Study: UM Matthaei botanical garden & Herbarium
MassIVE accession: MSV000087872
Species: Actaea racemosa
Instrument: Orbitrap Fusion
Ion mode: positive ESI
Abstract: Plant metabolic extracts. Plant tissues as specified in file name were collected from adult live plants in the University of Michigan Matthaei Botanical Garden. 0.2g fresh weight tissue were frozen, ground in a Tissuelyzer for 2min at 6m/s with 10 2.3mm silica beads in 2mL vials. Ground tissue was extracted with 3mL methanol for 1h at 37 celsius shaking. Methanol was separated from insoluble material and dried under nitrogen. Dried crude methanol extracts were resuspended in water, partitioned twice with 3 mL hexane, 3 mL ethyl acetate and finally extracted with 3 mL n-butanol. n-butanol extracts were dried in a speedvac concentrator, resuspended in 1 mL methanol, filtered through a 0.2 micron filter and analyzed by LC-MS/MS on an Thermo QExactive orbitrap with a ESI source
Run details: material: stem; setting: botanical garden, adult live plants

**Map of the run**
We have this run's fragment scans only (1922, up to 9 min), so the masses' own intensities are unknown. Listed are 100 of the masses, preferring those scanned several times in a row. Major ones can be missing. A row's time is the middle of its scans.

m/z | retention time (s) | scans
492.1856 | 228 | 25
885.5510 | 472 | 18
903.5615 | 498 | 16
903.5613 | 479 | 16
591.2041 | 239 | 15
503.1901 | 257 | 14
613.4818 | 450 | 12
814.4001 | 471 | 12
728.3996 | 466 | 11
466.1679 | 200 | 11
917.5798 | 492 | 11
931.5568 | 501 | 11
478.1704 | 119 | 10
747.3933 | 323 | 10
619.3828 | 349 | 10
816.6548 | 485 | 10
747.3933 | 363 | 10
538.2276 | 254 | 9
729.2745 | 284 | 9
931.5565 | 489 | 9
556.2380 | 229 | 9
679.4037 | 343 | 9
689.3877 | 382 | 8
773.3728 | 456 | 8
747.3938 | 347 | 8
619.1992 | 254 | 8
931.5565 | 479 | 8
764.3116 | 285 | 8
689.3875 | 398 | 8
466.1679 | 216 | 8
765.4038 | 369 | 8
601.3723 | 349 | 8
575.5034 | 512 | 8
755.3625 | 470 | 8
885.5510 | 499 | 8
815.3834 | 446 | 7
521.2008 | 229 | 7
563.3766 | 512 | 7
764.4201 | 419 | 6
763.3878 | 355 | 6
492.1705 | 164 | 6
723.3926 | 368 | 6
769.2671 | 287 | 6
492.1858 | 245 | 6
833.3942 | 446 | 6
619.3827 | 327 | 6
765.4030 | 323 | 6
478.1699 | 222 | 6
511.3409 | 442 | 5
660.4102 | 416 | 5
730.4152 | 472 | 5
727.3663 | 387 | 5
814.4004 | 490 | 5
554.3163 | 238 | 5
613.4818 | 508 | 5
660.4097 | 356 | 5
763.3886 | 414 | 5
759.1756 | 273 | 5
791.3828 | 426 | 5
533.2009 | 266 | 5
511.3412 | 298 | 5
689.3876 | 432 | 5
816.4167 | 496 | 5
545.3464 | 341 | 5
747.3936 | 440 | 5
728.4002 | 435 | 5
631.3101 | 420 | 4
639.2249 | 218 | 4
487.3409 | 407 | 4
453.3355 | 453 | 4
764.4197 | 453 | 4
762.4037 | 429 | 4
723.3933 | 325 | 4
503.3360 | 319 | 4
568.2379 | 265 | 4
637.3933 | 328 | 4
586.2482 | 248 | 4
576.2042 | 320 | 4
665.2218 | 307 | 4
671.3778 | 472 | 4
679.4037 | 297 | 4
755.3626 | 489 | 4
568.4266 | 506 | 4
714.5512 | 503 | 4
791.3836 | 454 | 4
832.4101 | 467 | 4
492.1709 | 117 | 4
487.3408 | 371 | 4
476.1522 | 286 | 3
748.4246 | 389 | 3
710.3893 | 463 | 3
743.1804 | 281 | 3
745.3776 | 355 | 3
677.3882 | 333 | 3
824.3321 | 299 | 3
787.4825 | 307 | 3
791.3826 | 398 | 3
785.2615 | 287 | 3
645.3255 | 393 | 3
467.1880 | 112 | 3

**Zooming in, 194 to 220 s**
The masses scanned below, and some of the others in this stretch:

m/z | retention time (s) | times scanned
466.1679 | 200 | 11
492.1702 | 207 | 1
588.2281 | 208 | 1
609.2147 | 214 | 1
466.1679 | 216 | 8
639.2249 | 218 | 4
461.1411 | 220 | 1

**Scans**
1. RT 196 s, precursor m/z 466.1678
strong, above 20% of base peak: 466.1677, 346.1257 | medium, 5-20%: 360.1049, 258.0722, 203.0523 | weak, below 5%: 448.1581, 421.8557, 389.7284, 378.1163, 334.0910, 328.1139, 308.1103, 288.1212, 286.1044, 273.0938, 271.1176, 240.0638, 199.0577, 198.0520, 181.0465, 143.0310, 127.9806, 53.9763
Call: Ion formula probably C20H29NNaO10+.
Assigned peaks: 143.0310 C4H8NaO4+; 181.0465 C7H10NaO4+; 198.0520 C10H9NNaO2+; 199.0577 C7H12NaO5+; 203.0523 C6H12NaO6+; 240.0638 C12H11NNaO3+; 271.1176 C13H19O6+; 273.0938 C10H18NaO7+; 286.1044 C14H17NNaO4+; 288.1212 C14H19NNaO4+; 308.1103 C13H19NNaO6+; 334.0910 C14H17NNaO7+; 346.1257 C16H21NNaO6+; 360.1049 C16H19NNaO7+; 378.1163 C16H21NNaO8+ (C4H8O2 lost); 448.1581 C20H27NNaO9+ (H2O lost); 466.1677 C20H29NNaO10+ precursor

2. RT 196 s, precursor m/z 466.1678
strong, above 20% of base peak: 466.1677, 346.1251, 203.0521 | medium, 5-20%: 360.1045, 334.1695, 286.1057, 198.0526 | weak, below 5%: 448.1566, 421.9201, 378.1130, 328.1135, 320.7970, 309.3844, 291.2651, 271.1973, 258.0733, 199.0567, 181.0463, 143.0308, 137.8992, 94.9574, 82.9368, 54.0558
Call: Ion formula probably C20H29NNaO10+.
Assigned peaks: 143.0308 C4H8NaO4+; 198.0526 C10H9NNaO2+; 203.0521 C6H12NaO6+; 258.0733 C12H13NNaO4+; 286.1057 C14H17NNaO4+; 346.1251 C16H21NNaO6+; 360.1045 C16H19NNaO7+; 448.1566 C20H27NNaO9+ (H2O lost); 466.1677 C20H29NNaO10+ precursor

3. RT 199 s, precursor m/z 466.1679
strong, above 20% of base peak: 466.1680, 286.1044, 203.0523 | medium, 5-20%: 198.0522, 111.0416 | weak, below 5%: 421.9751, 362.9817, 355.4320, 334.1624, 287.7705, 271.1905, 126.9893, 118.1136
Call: Ion formula probably C20H29NNaO10+.
Assigned peaks: 111.0416 C4H8NaO2+; 198.0522 C10H9NNaO2+; 203.0523 C6H12NaO6+; 286.1044 C14H17NNaO4+; 334.1624 C16H25NNaO5+; 466.1680 C20H29NNaO10+ precursor

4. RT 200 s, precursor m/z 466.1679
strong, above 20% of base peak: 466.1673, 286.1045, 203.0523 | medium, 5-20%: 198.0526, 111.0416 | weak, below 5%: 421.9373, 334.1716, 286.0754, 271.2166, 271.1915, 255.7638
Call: Ion formula probably C20H29NNaO10+.
Assigned peaks: 111.0416 C4H8NaO2+; 198.0526 C10H9NNaO2+; 203.0523 C6H12NaO6+; 286.1045 C14H17NNaO4+; 466.1673 C20H29NNaO10+ precursor

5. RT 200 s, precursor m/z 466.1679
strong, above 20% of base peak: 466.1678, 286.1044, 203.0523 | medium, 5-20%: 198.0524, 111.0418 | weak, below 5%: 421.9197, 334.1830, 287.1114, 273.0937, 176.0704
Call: Ion formula probably C20H29NNaO10+.
Assigned peaks: 111.0418 C4H8NaO2+; 198.0524 C10H9NNaO2+; 203.0523 C6H12NaO6+; 286.1044 C14H17NNaO4+; 466.1678 C20H29NNaO10+ precursor

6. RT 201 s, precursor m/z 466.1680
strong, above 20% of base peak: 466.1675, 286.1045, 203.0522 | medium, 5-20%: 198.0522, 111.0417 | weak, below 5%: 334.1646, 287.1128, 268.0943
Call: Ion formula probably C20H29NNaO10+.
Assigned peaks: 111.0417 C4H8NaO2+; 198.0522 C10H9NNaO2+; 203.0522 C6H12NaO6+; 286.1045 C14H17NNaO4+; 466.1675 C20H29NNaO10+ precursor

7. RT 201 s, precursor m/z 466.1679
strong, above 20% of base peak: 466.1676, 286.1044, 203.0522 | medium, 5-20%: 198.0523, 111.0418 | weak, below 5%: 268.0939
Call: Ion formula probably C20H29NNaO10+.
Assigned peaks: 111.0418 C4H8NaO2+; 198.0523 C10H9NNaO2+; 203.0522 C6H12NaO6+; 286.1044 C14H17NNaO4+; 466.1676 C20H29NNaO10+ precursor

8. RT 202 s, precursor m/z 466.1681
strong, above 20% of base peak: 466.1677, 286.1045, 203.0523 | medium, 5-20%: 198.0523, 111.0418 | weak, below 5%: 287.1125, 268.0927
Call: Ion formula probably C20H29NNaO10+.
Assigned peaks: 111.0418 C4H8NaO2+; 198.0523 C10H9NNaO2+; 203.0523 C6H12NaO6+; 286.1045 C14H17NNaO4+; 466.1677 C20H29NNaO10+ precursor

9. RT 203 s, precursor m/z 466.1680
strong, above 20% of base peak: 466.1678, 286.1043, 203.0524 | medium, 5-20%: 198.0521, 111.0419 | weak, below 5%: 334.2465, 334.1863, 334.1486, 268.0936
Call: Ion formula probably C20H29NNaO10+.
Assigned peaks: 111.0419 C4H8NaO2+; 198.0521 C10H9NNaO2+; 203.0524 C6H12NaO6+; 286.1043 C14H17NNaO4+; 466.1678 C20H29NNaO10+ precursor

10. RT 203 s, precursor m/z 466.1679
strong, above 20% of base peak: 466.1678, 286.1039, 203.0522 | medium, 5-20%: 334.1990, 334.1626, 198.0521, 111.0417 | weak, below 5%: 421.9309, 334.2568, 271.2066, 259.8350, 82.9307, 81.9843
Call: Ion formula probably C20H29NNaO10+.
Assigned peaks: 111.0417 C4H8NaO2+; 198.0521 C10H9NNaO2+; 203.0522 C6H12NaO6+; 286.1039 C14H17NNaO4+; 334.1626 C16H25NNaO5+; 334.1990 C17H29NNaO4+; 466.1678 C20H29NNaO10+ precursor

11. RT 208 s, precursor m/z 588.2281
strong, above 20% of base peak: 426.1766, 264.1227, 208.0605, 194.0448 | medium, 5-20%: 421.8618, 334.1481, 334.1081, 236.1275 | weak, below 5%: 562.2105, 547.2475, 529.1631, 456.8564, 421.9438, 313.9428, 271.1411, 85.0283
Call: C26H38NO14+; most likely C26H37NO14 as [M+H]+. No structure assigned.
Assigned peaks: 85.0283 C4H5O2+; 194.0448 C9H8NO4+; 208.0605 C10H10NO4+; 236.1275 C13H18NO3+; 264.1227 C14H18NO4+; 426.1766 C20H28NO9+

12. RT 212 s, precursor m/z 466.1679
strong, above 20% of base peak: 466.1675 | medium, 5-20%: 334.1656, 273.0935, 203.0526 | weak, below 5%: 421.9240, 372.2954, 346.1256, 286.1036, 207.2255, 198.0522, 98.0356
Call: Candidate ion formulas, none certain: C26H28NO5S+, score 0.78. Top candidate: [M+H]+ of C26H27NO5S. Assuming C26H28NO5S+: assigned ions: 346.1256 C22H20NOS+, 334.1656 C18H24NO5+, 273.0935 C16H17O2S+, 203.0526 C12H11OS+.

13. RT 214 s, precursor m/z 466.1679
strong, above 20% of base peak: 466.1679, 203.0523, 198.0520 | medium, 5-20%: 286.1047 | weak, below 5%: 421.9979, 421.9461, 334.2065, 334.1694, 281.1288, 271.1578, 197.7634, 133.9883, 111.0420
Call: Ion formula probably C20H29NNaO10+.
Assigned peaks: 198.0520 C10H9NNaO2+; 203.0523 C6H12NaO6+; 286.1047 C14H17NNaO4+; 466.1679 C20H29NNaO10+ precursor

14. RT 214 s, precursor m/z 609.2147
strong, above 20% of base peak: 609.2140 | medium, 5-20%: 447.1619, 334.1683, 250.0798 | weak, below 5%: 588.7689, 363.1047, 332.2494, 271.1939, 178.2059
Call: Ion formula probably C27H38NaO14+. A better scan would help confirm this.
Assigned peaks: 363.1047 C16H20NaO8+; 447.1619 C21H28NaO9+; 609.2140 C27H38NaO14+ precursor

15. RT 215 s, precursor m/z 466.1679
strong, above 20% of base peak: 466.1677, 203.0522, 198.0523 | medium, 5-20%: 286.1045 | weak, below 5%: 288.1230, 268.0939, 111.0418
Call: Ion formula probably C20H29NNaO10+.
Assigned peaks: 111.0418 C4H8NaO2+; 198.0523 C10H9NNaO2+; 203.0522 C6H12NaO6+; 286.1045 C14H17NNaO4+; 466.1677 C20H29NNaO10+ precursor

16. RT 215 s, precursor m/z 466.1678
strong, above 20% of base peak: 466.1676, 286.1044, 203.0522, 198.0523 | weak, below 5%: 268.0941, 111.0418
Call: Ion formula probably C20H29NNaO10+.
Assigned peaks: 111.0418 C4H8NaO2+; 198.0523 C10H9NNaO2+; 203.0522 C6H12NaO6+; 286.1044 C14H17NNaO4+; 466.1676 C20H29NNaO10+ precursor

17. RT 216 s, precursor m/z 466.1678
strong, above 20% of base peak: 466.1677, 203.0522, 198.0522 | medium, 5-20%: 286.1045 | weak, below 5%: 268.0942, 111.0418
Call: Ion formula probably C20H29NNaO10+.
Assigned peaks: 111.0418 C4H8NaO2+; 198.0522 C10H9NNaO2+; 203.0522 C6H12NaO6+; 286.1045 C14H17NNaO4+; 466.1677 C20H29NNaO10+ precursor

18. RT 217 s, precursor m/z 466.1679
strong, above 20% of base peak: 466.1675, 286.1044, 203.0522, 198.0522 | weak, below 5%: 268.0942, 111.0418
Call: Ion formula probably C20H29NNaO10+.
Assigned peaks: 111.0418 C4H8NaO2+; 198.0522 C10H9NNaO2+; 203.0522 C6H12NaO6+; 286.1044 C14H17NNaO4+; 466.1675 C20H29NNaO10+ precursor

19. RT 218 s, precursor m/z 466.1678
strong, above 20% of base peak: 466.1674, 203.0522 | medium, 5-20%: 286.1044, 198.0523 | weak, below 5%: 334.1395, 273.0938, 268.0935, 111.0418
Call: Ion formula probably C20H29NNaO10+.
Assigned peaks: 111.0418 C4H8NaO2+; 198.0523 C10H9NNaO2+; 203.0522 C6H12NaO6+; 286.1044 C14H17NNaO4+; 466.1674 C20H29NNaO10+ precursor

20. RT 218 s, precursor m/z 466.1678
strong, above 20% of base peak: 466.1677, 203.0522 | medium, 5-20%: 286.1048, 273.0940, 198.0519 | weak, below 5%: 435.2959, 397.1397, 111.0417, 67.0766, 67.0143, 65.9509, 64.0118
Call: Ion formula probably C20H29NNaO10+.
Assigned peaks: 111.0417 C4H8NaO2+; 198.0519 C10H9NNaO2+; 203.0522 C6H12NaO6+; 273.0940 C10H18NaO7+; 286.1048 C14H17NNaO4+; 466.1677 C20H29NNaO10+ precursor

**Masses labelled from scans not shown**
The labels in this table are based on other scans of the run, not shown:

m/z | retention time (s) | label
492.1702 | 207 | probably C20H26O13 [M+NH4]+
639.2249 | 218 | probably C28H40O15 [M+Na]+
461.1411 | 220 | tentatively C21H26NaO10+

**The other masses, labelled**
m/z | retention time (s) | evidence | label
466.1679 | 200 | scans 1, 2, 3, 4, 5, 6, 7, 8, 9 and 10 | tentatively C20H29NNaO10+
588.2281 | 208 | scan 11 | probably C26H37NO14 [M+H]+
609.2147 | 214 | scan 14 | tentatively C27H38NaO14+
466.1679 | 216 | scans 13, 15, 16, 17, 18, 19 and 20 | tentatively C20H29NNaO10+